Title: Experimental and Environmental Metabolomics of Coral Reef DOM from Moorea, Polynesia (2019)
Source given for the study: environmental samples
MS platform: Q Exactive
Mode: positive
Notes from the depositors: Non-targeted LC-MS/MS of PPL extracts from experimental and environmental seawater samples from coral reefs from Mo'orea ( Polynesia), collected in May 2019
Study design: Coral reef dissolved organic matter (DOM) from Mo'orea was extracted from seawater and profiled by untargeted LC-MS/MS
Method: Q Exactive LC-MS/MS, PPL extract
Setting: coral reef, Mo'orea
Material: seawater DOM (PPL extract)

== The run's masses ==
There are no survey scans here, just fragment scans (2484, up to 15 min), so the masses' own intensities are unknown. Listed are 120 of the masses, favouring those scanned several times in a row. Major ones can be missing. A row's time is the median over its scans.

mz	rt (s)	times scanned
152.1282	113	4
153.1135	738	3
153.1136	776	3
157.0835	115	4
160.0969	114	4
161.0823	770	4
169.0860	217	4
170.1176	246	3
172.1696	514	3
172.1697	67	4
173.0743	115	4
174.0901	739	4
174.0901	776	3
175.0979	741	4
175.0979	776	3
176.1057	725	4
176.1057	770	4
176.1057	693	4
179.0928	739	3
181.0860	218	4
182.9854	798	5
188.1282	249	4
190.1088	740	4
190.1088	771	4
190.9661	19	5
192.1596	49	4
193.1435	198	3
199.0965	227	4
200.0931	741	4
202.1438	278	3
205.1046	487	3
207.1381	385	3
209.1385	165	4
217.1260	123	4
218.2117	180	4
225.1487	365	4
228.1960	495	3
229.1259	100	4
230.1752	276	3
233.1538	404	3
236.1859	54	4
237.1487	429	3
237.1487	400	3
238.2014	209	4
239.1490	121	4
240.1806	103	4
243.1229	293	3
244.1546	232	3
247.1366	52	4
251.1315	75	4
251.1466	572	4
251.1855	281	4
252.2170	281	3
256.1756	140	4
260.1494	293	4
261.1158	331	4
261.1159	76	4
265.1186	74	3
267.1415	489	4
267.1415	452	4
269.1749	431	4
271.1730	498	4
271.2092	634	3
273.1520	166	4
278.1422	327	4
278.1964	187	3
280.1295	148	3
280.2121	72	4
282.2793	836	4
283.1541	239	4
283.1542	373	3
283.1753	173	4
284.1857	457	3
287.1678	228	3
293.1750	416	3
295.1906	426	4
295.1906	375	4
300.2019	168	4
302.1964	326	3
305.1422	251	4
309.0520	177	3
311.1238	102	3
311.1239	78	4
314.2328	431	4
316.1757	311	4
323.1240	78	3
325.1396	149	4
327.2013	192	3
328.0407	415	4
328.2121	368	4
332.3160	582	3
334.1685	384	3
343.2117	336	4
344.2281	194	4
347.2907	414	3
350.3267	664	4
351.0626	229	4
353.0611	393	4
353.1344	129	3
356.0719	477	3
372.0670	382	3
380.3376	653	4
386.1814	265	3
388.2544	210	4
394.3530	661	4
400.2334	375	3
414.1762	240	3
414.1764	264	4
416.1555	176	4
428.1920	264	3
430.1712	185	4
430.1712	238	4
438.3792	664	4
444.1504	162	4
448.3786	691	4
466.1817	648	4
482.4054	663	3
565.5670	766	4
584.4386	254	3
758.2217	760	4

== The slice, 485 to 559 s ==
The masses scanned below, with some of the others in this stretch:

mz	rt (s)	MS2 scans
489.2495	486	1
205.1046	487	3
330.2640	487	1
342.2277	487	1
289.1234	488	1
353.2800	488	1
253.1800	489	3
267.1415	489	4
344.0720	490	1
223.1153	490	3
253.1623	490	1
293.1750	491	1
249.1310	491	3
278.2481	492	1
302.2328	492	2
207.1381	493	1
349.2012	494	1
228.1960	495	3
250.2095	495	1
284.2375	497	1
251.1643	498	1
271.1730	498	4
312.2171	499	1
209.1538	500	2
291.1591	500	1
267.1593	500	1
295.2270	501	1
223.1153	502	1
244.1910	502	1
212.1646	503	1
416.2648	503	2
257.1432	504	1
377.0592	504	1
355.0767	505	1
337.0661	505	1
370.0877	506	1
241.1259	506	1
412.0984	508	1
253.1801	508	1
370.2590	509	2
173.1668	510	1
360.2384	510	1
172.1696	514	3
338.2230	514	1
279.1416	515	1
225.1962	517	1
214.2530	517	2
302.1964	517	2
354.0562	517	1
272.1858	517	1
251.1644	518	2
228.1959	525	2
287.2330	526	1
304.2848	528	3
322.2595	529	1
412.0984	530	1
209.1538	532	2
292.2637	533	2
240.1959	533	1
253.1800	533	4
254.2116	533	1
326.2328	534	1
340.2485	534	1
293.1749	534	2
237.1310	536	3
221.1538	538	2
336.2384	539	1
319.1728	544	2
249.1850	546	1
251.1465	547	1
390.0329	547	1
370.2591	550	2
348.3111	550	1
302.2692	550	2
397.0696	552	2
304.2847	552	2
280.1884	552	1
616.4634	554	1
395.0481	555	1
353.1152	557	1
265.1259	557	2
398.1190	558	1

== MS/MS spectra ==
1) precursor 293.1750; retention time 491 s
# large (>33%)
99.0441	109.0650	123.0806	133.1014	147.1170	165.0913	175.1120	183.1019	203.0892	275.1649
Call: The ion is C17H25O4+.
Peaks:
- 275.1649 C17H23O3+ (loss of H2O)
- 183.1019 C10H15O3+ (loss of C7H10O)
- 175.1120 C12H15O+ (loss of C5H10O3)
- 165.0913 C10H13O2+ (loss of C7H12O2)
- 147.1170 C11H15+ (loss of C6H10O4)
- 133.1014 C10H13+ (loss of C7H12O4)
- 109.0650 C7H9O+ (loss of C10H16O3)
- 99.0441 C5H7O2+ (loss of C12H18O2)

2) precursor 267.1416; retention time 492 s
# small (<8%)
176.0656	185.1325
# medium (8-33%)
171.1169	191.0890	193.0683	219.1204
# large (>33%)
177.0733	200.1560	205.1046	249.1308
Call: The ion is C15H23O2S+.
Peaks:
- 249.1308 C15H21OS+ (loss of H2O)
- 219.1204 C14H19S+ (loss of CH4O2)
- 205.1046 C13H17S+ (loss of C2H6O2)
- 200.1560 C15H20+•
- 193.0683 C11H13OS+ (loss of C4H10O)
- 191.0890 C12H15S+ (loss of C3H8O2)
- 185.1325 C14H17+
- 177.0733 C11H13S+ (loss of C4H10O2)
- 171.1169 C13H15+

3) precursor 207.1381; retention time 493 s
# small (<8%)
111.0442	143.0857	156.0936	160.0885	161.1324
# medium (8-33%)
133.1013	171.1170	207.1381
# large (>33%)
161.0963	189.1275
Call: The ion is C13H19O2+.
Peaks:
- 207.1381 C13H19O2+ (precursor)
- 189.1275 C13H17O+ (loss of H2O)
- 171.1170 C13H15+ (loss of 2 H2O)
- 161.1324 C12H17+ (loss of CH2O2)
- 161.0963 C11H13O+ (loss of C2H6O)
- 143.0857 C11H11+
- 133.1013 C10H13+ (loss of C3H6O2)
- 111.0442 C6H7O2+ (loss of C7H12)

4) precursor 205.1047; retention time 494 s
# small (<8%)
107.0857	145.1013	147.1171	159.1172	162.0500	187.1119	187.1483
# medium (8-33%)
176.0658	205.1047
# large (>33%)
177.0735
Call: The ion is C13H17S+.
Peaks:
- 205.1047 C13H17S+ (precursor)
- 177.0735 C11H13S+ (loss of C2H4)
- 176.0658 C11H12S+•
- 159.1172 C12H15+ (loss of CH2S)
- 147.1171 C11H15+ (loss of C2H2S)
- 145.1013 C11H13+ (loss of C2H4S)
- 107.0857 C8H11+ (loss of C5H6S)

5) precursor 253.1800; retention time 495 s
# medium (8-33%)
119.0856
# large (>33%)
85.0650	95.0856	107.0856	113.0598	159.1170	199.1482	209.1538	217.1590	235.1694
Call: The ion is C15H25O3+.
Peaks:
- 235.1694 C15H23O2+ (loss of H2O)
- 217.1590 C15H21O+ (loss of 2 H2O)
- 209.1538 C13H21O2+ (loss of C2H4O)
- 199.1482 C15H19+ (loss of 3 H2O)
- 159.1170 C12H15+
- 119.0856 C9H11+ (loss of C6H14O3)
- 113.0598 C6H9O2+ (loss of C9H16O)
- 107.0856 C8H11+ (loss of C7H14O3)
- 95.0856 C7H11+ (loss of C8H14O3)
- 85.0650 C5H9O+ (loss of C10H16O2)

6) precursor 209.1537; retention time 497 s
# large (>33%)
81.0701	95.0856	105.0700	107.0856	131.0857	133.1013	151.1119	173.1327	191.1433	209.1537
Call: The ion is C13H21O2+.
Peaks:
- 209.1537 C13H21O2+ (precursor)
- 191.1433 C13H19O+ (loss of H2O)
- 173.1327 C13H17+ (loss of 2 H2O)
- 151.1119 C10H15O+ (loss of C3H6O)
- 133.1013 C10H13+ (loss of C3H8O2)
- 131.0857 C10H11+
- 107.0856 C8H11+ (loss of C5H10O2)
- 105.0700 C8H9+ (loss of C5H12O2)
- 95.0856 C7H11+ (loss of C6H10O2)
- 81.0701 C6H9+ (loss of C7H12O2)

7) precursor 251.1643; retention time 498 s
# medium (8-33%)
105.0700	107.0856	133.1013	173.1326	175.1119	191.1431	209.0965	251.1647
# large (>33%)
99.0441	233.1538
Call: Likely formula C15H22O3 ([M+H]+, ion C15H23O3+).
Peaks:
- 251.1647 C15H23O3+ (precursor)
- 233.1538 C15H21O2+ (loss of H2O)
- 191.1431 C13H19O+ (loss of C2H4O2)
- 175.1119 C12H15O+ (loss of C3H8O2)
- 173.1326 C13H17+ (loss of C2H6O3)
- 133.1013 C10H13+ (loss of C5H10O3)
- 107.0856 C8H11+ (loss of C7H12O3)
- 105.0700 C8H9+ (loss of C7H14O3)
- 99.0441 C5H7O2+ (loss of C10H16O)

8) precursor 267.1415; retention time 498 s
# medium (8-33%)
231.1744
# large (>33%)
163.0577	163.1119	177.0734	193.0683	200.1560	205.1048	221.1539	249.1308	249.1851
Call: The ion is C15H23O2S+.
Peaks:
- 249.1308 C15H21OS+ (loss of H2O)
- 221.1539 C14H21O2+ (loss of CH2S)
- 205.1048 C13H17S+ (loss of C2H6O2)
- 200.1560 C15H20+•
- 193.0683 C11H13OS+ (loss of C4H10O)
- 177.0734 C11H13S+ (loss of C4H10O2)
- 163.1119 C11H15O+ (loss of C4H8OS)
- 163.0577 C10H11S+ (loss of C5H12O2)

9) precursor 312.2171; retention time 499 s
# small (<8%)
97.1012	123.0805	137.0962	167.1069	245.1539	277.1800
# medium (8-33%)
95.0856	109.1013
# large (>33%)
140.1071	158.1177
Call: The ion is C17H30NO4+.
Peaks:
- 277.1800 C17H25O3+ (loss of H2O + NH3)
- 158.1177 C8H16NO2+ (loss of C9H14O2)
- 140.1071 C8H14NO+ (loss of C9H16O3)
- 137.0962 C9H13O+ (loss of C8H17NO3)
- 109.1013 C8H13+
- 97.1012 C7H13+
- 95.0856 C7H11+

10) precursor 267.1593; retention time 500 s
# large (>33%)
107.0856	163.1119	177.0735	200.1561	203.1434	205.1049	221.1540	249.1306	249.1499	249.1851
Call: The ion is C15H23O4+.
Peaks:
- 221.1540 C14H21O2+ (loss of CH2O2)
- 203.1434 C14H19O+ (loss of CH2O2 + H2O)
- 163.1119 C11H15O+ (loss of C4H8O3)
- 107.0856 C8H11+ (loss of C7H12O4)

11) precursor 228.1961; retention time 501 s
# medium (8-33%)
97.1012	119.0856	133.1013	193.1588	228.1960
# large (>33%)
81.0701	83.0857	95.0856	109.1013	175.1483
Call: The ion is C13H26NO2+. Likely class: Fatty Acyls.
Peaks:
- 228.1960 C13H26NO2+ (precursor)
- 193.1588 C13H21O+ (loss of H2O + NH3)
- 175.1483 C13H19+ (loss of 2 H2O + NH3)
- 133.1013 C10H13+
- 119.0856 C9H11+
- 109.1013 C8H13+ (loss of C5H13NO2)
- 97.1012 C7H13+ (loss of C6H13NO2)
- 95.0856 C7H11+ (loss of C6H15NO2)
- 83.0857 C6H11+ (loss of C7H15NO2)
- 81.0701 C6H9+ (loss of C7H17NO2)

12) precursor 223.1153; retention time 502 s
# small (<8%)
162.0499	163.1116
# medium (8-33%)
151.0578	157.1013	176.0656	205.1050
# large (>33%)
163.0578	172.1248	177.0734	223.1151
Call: The ion is C13H19OS+.
Peaks:
- 223.1151 C13H19OS+ (precursor)
- 205.1050 C13H17S+ (loss of H2O)
- 177.0734 C11H13S+ (loss of C2H6O)
- 176.0656 C11H12S+•
- 172.1248 C13H16+•
- 163.1116 C11H15O+ (loss of C2H4S)
- 163.0578 C10H11S+ (loss of C3H8O)
- 157.1013 C12H13+
- 151.0578 C9H11S+ (loss of C4H8O)

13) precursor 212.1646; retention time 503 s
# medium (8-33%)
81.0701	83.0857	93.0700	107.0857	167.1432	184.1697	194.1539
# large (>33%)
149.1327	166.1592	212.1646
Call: The ion is C12H22NO2+.
Peaks:
- 212.1646 C12H22NO2+ (precursor)
- 194.1539 C12H20NO+ (loss of H2O)
- 184.1697 C11H22NO+ (loss of CO)
- 167.1432 C11H19O+ (loss of CH3NO)
- 166.1592 C11H20N+ (loss of CH2O2)
- 149.1327 C11H17+ (loss of CH5NO2)
- 107.0857 C8H11+ (loss of C4H11NO2)
- 93.0700 C7H9+ (loss of C5H13NO2)
- 83.0857 C6H11+ (loss of C6H11NO2)
- 81.0701 C6H9+ (loss of C6H13NO2)

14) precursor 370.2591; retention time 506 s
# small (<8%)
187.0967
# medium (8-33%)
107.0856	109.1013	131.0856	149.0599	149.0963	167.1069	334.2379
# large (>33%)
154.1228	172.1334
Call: Likely formula C20H35NO5 ([M+H]+, ion C20H36NO5+).
Peaks:
- 334.2379 C20H32NO3+ (loss of 2 H2O)
- 187.0967 C9H15O4+ (loss of C11H21NO)
- 172.1334 C9H18NO2+ (loss of C11H18O3)
- 167.1069 C10H15O2+
- 154.1228 C9H16NO+
- 149.0963 C10H13O+
- 149.0599 C9H9O2+
- 131.0856 C10H11+
- 109.1013 C8H13+
- 107.0856 C8H11+

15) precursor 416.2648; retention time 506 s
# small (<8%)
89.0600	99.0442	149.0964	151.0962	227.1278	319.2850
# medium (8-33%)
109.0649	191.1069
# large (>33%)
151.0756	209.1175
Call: Likely formula C21H34O7 ([M+NH4]+, ion C21H38NO7+).
Peaks:
- 227.1278 C12H19O4+ (loss of C9H19NO3)
- 209.1175 C12H17O3+
- 191.1069 C12H15O2+
- 151.0756 C9H11O2+
- 149.0964 C10H13O+
- 109.0649 C7H9O+

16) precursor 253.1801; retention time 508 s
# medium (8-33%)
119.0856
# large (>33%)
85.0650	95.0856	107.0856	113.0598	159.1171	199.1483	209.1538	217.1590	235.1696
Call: The ion is C15H25O3+.
Peaks:
- 235.1696 C15H23O2+ (loss of H2O)
- 217.1590 C15H21O+ (loss of 2 H2O)
- 209.1538 C13H21O2+ (loss of C2H4O)
- 199.1483 C15H19+ (loss of 3 H2O)
- 159.1171 C12H15+
- 119.0856 C9H11+ (loss of C6H14O3)
- 113.0598 C6H9O2+ (loss of C9H16O)
- 107.0856 C8H11+ (loss of C7H14O3)
- 95.0856 C7H11+ (loss of C8H14O3)
- 85.0650 C5H9O+ (loss of C10H16O2)

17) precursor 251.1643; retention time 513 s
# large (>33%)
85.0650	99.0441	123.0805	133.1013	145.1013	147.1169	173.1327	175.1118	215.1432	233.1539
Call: Likely formula C15H22O3 ([M+H]+, ion C15H23O3+).
Peaks:
- 233.1539 C15H21O2+ (loss of H2O)
- 215.1432 C15H19O+ (loss of 2 H2O)
- 175.1118 C12H15O+ (loss of C3H8O2)
- 173.1327 C13H17+ (loss of C2H6O3)
- 147.1169 C11H15+ (loss of C4H8O3)
- 145.1013 C11H13+ (loss of C4H10O3)
- 133.1013 C10H13+ (loss of C5H10O3)
- 99.0441 C5H7O2+ (loss of C10H16O)
- 85.0650 C5H9O+ (loss of C10H14O2)

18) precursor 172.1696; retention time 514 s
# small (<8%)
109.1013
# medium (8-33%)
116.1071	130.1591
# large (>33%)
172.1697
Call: Likely formula C10H21NO ([M+H]+, ion C10H22NO+). Likely class: Carboxylic acids and derivatives.
Peaks:
- 172.1697 C10H22NO+ (precursor)
- 130.1591 C8H20N+ (loss of C2H2O)
- 116.1071 C6H14NO+ (loss of C4H8)
Possible structures for C10H21NO [M+H]+ (probability):
- N,N-Dibutylacetamide, CCCCN(CCCC)C(C)=O: 17%
- not listed: 83%

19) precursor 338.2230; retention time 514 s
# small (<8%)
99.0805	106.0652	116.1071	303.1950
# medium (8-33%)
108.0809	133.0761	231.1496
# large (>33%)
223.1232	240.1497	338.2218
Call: Likely formula C21H27N3O ([M+H]+, ion C21H28N3O+). Likely class: Benzene and substituted derivatives.
Peaks:
- 338.2218 C21H28N3O+ (precursor)
- 240.1497 C15H18N3+ (loss of C6H10O)
- 231.1496 C14H19N2O+ (loss of C7H9N)
- 223.1232 C15H15N2+ (loss of C6H13NO)
- 133.0761 C8H9N2+
- 116.1071 C6H14NO+
- 108.0809 C7H10N+
- 106.0652 C7H8N+
Possible structures for C21H27N3O [M+H]+ (probability):
- CCCCCC(=O)NC(=Nc1ccc(C)cc1)Nc1ccc(C)cc1 (in silico): 15%
- not listed: 85%

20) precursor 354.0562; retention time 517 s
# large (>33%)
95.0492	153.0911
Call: Ranked ion formulas (unconfirmed): C9H18NNaO10P+ 0.75; C16H17ClNO4S+ 0.10. The first would be C9H18NO10P as [M+Na]+. Under C9H18NNaO10P+: fragment formulas: 153.0911 C9H13O2+, 95.0492 C6H7O+. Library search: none.

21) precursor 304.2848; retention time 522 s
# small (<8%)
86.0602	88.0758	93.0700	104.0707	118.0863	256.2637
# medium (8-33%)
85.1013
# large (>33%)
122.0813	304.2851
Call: The ion is C17H38NO3+. Likely class: Organonitrogen compounds.
Peaks:
- 304.2851 C17H38NO3+ (precursor)
- 256.2637 C16H34NO+ (loss of CH4O2)
- 122.0813 C4H12NO3+ (loss of C13H26)
- 118.0863 C5H12NO2+ (loss of C12H26O)
- 93.0700 C7H9+
- 88.0758 C4H10NO+
- 86.0602 C4H8NO+
- 85.1013 C6H13+

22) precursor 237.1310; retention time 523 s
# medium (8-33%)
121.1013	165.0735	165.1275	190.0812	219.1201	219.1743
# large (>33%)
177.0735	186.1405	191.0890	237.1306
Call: The ion is C14H21OS+.
Peaks:
- 237.1306 C14H21OS+ (precursor)
- 219.1201 C14H19S+ (loss of H2O)
- 191.0890 C12H15S+ (loss of C2H6O)
- 190.0812 C12H14S+•
- 186.1405 C14H18+•
- 177.0735 C11H13S+ (loss of C3H8O)
- 165.1275 C11H17O+ (loss of C3H4S)
- 165.0735 C10H13S+ (loss of C4H8O)
- 121.1013 C9H13+ (loss of C5H8OS)

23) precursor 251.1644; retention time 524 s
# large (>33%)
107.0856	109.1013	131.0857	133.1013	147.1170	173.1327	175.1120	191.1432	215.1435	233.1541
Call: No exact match. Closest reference: 5-hydroxyculmorin, CC1(C)C(O)CCC2(C)C3C(O)CC2(C)C(O)C31 ([M+H-H2O]+ 237.1849), shifted by +13.9793 (+O -H2). Ion formula C15H23O3+. Reads as CH2 oxidized to a carbonyl. The scaffold is a hypothesis.
Peaks:
- 233.1541 C15H21O2+ (loss of H2O)
- 215.1435 C15H19O+ (loss of 2 H2O)
- 191.1432 C13H19O+ (loss of C2H4O2)
- 175.1120 C12H15O+ (loss of C3H8O2)
- 173.1327 C13H17+ (loss of C2H6O3)
- 147.1170 C11H15+ (loss of C4H8O3)
- 133.1013 C10H13+ (loss of C5H10O3)
- 131.0857 C10H11+ (loss of C5H12O3)
- 109.1013 C8H13+ (loss of C7H10O3)
- 107.0856 C8H11+ (loss of C7H12O3)

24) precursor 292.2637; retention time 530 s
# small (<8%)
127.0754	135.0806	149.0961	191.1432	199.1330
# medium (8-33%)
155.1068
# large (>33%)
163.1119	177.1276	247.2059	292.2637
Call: The ion is C19H34NO+. Likely class: Benzene and substituted derivatives.
Peaks:
- 292.2637 C19H34NO+ (precursor)
- 247.2059 C17H27O+ (loss of C2H7N)
- 191.1432 C13H19O+ (loss of C6H15N)
- 177.1276 C12H17O+ (loss of C7H17N)
- 163.1119 C11H15O+ (loss of C8H19N)
- 149.0961 C10H13O+ (loss of C9H21N)
- 135.0806 C9H11O+ (loss of C10H23N)

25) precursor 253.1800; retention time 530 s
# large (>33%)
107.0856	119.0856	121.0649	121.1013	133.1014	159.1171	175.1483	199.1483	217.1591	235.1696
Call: Likely formula C15H24O3 ([M+H]+, ion C15H25O3+).
Peaks:
- 235.1696 C15H23O2+ (loss of H2O)
- 217.1591 C15H21O+ (loss of 2 H2O)
- 199.1483 C15H19+ (loss of 3 H2O)
- 175.1483 C13H19+ (loss of C2H6O3)
- 159.1171 C12H15+
- 133.1014 C10H13+ (loss of C5H12O3)
- 121.1013 C9H13+ (loss of C6H12O3)
- 121.0649 C8H9O+ (loss of C7H16O2)
- 119.0856 C9H11+ (loss of C6H14O3)
- 107.0856 C8H11+ (loss of C7H14O3)
Possible structures for C15H24O3 [M+H]+ (probability):
- 7-methylidene-10-oxo-4-propan-2-ylundec-5-enoic acid, C=C(C=CC(CCC(=O)O)C(C)C)CCC(C)=O: 8%
- tricinonoic acid, C=C(C=CC(CCC(C)=O)C(C)C)CCC(=O)O: 8%
- not listed: 84%

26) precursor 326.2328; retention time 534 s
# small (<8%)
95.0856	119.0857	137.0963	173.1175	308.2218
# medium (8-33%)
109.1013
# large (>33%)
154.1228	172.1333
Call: The ion is C18H32NO4+.
Peaks:
- 172.1333 C9H18NO2+ (loss of C9H14O2)
- 154.1228 C9H16NO+ (loss of C9H16O3)
- 109.1013 C8H13+

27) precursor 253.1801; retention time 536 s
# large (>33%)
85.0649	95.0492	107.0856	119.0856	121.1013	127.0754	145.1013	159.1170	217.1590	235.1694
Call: The ion is C15H25O3+.
Peaks:
- 235.1694 C15H23O2+ (loss of H2O)
- 217.1590 C15H21O+ (loss of 2 H2O)
- 159.1170 C12H15+
- 127.0754 C7H11O2+ (loss of C8H14O)
- 121.1013 C9H13+ (loss of C6H12O3)
- 119.0856 C9H11+ (loss of C6H14O3)
- 107.0856 C8H11+ (loss of C7H14O3)
- 95.0492 C6H7O+ (loss of C9H18O2)
- 85.0649 C5H9O+ (loss of C10H16O2)

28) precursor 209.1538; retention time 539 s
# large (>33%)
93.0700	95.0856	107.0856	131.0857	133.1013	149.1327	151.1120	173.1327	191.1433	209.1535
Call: The ion is C13H21O2+.
Peaks:
- 209.1535 C13H21O2+ (precursor)
- 191.1433 C13H19O+ (loss of H2O)
- 173.1327 C13H17+ (loss of 2 H2O)
- 151.1120 C10H15O+ (loss of C3H6O)
- 149.1327 C11H17+ (loss of C2H4O2)
- 133.1013 C10H13+ (loss of C3H8O2)
- 131.0857 C10H11+
- 107.0856 C8H11+ (loss of C5H10O2)
- 95.0856 C7H11+ (loss of C6H10O2)
- 93.0700 C7H9+ (loss of C6H12O2)

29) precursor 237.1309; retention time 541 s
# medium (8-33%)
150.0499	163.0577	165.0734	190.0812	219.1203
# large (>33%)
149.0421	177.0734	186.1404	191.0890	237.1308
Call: The ion is C14H21OS+.
Peaks:
- 237.1308 C14H21OS+ (precursor)
- 219.1203 C14H19S+ (loss of H2O)
- 191.0890 C12H15S+ (loss of C2H6O)
- 190.0812 C12H14S+•
- 186.1404 C14H18+•
- 177.0734 C11H13S+ (loss of C3H8O)
- 165.0734 C10H13S+ (loss of C4H8O)
- 163.0577 C10H11S+ (loss of C4H10O)
- 150.0499 C9H10S+•
- 149.0421 C9H9S+ (loss of C5H12O)

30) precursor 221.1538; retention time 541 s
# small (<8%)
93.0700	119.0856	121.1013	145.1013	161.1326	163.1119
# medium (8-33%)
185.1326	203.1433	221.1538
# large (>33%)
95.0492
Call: The ion is C14H21O2+.
Peaks:
- 221.1538 C14H21O2+ (precursor)
- 203.1433 C14H19O+ (loss of H2O)
- 185.1326 C14H17+ (loss of 2 H2O)
- 163.1119 C11H15O+ (loss of C3H6O)
- 161.1326 C12H17+ (loss of C2H4O2)
- 145.1013 C11H13+ (loss of C3H8O2)
- 121.1013 C9H13+ (loss of C5H8O2)
- 119.0856 C9H11+ (loss of C5H10O2)
- 95.0492 C6H7O+ (loss of C8H14O)
- 93.0700 C7H9+ (loss of C7H12O2)

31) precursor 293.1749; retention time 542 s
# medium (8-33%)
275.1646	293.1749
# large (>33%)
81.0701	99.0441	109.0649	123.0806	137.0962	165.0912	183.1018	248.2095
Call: The ion is C17H25O4+.
Peaks:
- 293.1749 C17H25O4+ (precursor)
- 275.1646 C17H23O3+ (loss of H2O)
- 183.1018 C10H15O3+ (loss of C7H10O)
- 165.0912 C10H13O2+ (loss of C7H12O2)
- 137.0962 C9H13O+ (loss of C8H12O3)
- 109.0649 C7H9O+ (loss of C10H16O3)
- 99.0441 C5H7O2+ (loss of C12H18O2)
- 81.0701 C6H9+

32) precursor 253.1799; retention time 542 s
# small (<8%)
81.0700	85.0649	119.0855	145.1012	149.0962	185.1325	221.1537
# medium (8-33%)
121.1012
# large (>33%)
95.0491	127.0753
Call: The ion is C15H25O3+.
Peaks:
- 221.1537 C14H21O2+ (loss of CH4O)
- 185.1325 C14H17+
- 127.0753 C7H11O2+ (loss of C8H14O)
- 121.1012 C9H13+ (loss of C6H12O3)
- 119.0855 C9H11+ (loss of C6H14O3)
- 95.0491 C6H7O+ (loss of C9H18O2)
- 85.0649 C5H9O+ (loss of C10H16O2)

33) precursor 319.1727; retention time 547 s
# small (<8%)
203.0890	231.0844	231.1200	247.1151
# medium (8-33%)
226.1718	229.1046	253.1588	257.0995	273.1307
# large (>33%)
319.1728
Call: C19H27O2S+ fits the precursor's mass; [M+H]+ of C19H26O2S. Structure not assigned.
Peaks:
- 319.1728 C19H27O2S+ (precursor)
- 273.1307 C17H21OS+ (loss of C2H6O)
- 257.0995 C16H17OS+
- 253.1588 C18H21O+
- 247.1151 C15H19OS+ (loss of C4H8O)
- 231.1200 C15H19S+ (loss of C4H8O2)
- 231.0844 C14H15OS+ (loss of C5H12O)
- 229.1046 C15H17S+ (loss of C4H10O2)
- 226.1718 C17H22+•
- 203.0890 C13H15S+ (loss of C6H12O2)

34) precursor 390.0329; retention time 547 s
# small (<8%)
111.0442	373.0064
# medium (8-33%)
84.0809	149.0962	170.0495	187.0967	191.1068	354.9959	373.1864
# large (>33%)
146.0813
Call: Mass differences fit H2O + NH3 to 354.9959. Fragments with one fitting formula: 149.0962 C10H13O+, 146.0813 C6H12NO3+, 111.0442 C6H7O2+, 84.0809 C5H10N+. Ranked ion formulas (unconfirmed): C16H18Cl2NO4S+ 0.34. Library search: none.

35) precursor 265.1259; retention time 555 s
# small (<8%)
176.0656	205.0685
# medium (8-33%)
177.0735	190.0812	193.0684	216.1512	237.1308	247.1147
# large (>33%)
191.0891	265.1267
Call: Best ion formula, uncertain: C15H21O2S+.
Peaks:
- 265.1267 C15H21O2S+ (precursor)
- 247.1147 C15H19OS+ (loss of H2O)
- 237.1308 C14H21OS+ (loss of CO)
- 216.1512 C15H20O+•
- 205.0685 C12H13OS+ (loss of C3H8O)
- 193.0684 C11H13OS+ (loss of C4H8O)
- 191.0891 C12H15S+ (loss of C3H6O2)
- 190.0812 C12H14S+•
- 177.0735 C11H13S+ (loss of C4H8O2)
- 176.0656 C11H12S+•

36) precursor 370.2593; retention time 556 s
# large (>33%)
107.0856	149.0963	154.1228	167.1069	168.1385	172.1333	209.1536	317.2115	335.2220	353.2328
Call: The ion is C20H36NO5+.
Peaks:
- 353.2328 C20H33O5+ (loss of NH3)
- 335.2220 C20H31O4+ (loss of H2O + NH3)
- 317.2115 C20H29O3+ (loss of 2 H2O + NH3)
- 209.1536 C13H21O2+ (loss of C7H15NO3)
- 172.1333 C9H18NO2+ (loss of C11H18O3)
- 168.1385 C10H18NO+
- 167.1069 C10H15O2+
- 154.1228 C9H16NO+
- 149.0963 C10H13O+
- 107.0856 C8H11+

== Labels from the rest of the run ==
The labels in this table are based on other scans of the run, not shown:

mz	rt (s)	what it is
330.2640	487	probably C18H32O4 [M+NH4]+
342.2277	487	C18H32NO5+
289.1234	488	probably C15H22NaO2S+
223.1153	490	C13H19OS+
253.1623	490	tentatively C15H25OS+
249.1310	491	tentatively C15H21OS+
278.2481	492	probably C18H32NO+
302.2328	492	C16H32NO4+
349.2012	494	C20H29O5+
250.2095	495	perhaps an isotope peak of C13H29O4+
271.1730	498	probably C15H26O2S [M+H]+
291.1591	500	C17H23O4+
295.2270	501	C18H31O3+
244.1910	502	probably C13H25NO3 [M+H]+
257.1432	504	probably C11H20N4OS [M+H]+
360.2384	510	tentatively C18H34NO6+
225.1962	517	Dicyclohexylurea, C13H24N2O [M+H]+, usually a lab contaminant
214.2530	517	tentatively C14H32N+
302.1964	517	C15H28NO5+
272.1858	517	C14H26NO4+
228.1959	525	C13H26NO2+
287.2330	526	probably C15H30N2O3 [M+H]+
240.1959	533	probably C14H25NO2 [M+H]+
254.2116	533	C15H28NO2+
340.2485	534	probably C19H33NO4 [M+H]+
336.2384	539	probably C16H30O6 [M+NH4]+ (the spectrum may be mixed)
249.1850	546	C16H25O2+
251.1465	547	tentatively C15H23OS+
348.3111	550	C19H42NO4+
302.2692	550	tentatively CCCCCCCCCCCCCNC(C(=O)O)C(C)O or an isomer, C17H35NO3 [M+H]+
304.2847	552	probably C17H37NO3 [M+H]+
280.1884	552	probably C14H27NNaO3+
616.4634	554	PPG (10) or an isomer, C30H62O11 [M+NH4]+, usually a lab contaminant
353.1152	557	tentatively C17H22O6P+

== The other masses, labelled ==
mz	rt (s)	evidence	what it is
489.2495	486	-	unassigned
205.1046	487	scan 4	C13H17S+
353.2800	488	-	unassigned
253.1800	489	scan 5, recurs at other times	C15H25O3+ (perhaps background, or a peak's tail)
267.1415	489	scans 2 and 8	C15H23O2S+
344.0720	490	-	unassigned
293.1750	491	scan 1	C17H25O4+
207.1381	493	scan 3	C13H19O2+
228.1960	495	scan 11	C13H26NO2+
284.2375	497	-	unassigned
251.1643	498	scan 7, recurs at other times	probably C15H22O3 [M+H]+ (perhaps background, or a peak's tail)
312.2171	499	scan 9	C17H30NO4+
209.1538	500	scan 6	C13H21O2+
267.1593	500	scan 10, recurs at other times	C15H23O4+ (perhaps background, or a peak's tail)
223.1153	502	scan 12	C13H19OS+
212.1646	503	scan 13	C12H22NO2+
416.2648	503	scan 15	probably C21H34O7 [M+NH4]+
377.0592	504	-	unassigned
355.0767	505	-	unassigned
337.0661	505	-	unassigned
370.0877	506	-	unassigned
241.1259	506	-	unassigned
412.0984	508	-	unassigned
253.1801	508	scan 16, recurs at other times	C15H25O3+ (perhaps background, or a peak's tail)
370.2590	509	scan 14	probably C20H35NO5 [M+H]+
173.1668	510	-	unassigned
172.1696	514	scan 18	probably C10H21NO [M+H]+
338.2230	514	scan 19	probably C21H27N3O [M+H]+
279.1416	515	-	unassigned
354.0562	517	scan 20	unassigned
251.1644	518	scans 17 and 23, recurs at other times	probably C15H22O3 [M+H]+ (perhaps background, or a peak's tail)
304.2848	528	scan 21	C17H38NO3+
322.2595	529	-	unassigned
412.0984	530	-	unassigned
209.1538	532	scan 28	C13H21O2+
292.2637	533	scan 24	C19H34NO+
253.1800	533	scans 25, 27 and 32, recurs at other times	probably C15H24O3 [M+H]+ (perhaps background, or a peak's tail)
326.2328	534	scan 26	C18H32NO4+
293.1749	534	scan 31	C17H25O4+
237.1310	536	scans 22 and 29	C14H21OS+
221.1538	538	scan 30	C14H21O2+
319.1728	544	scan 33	probably C19H26O2S [M+H]+
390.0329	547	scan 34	unassigned
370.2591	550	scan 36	C20H36NO5+
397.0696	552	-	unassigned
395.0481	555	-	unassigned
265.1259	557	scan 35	tentatively C15H21O2S+
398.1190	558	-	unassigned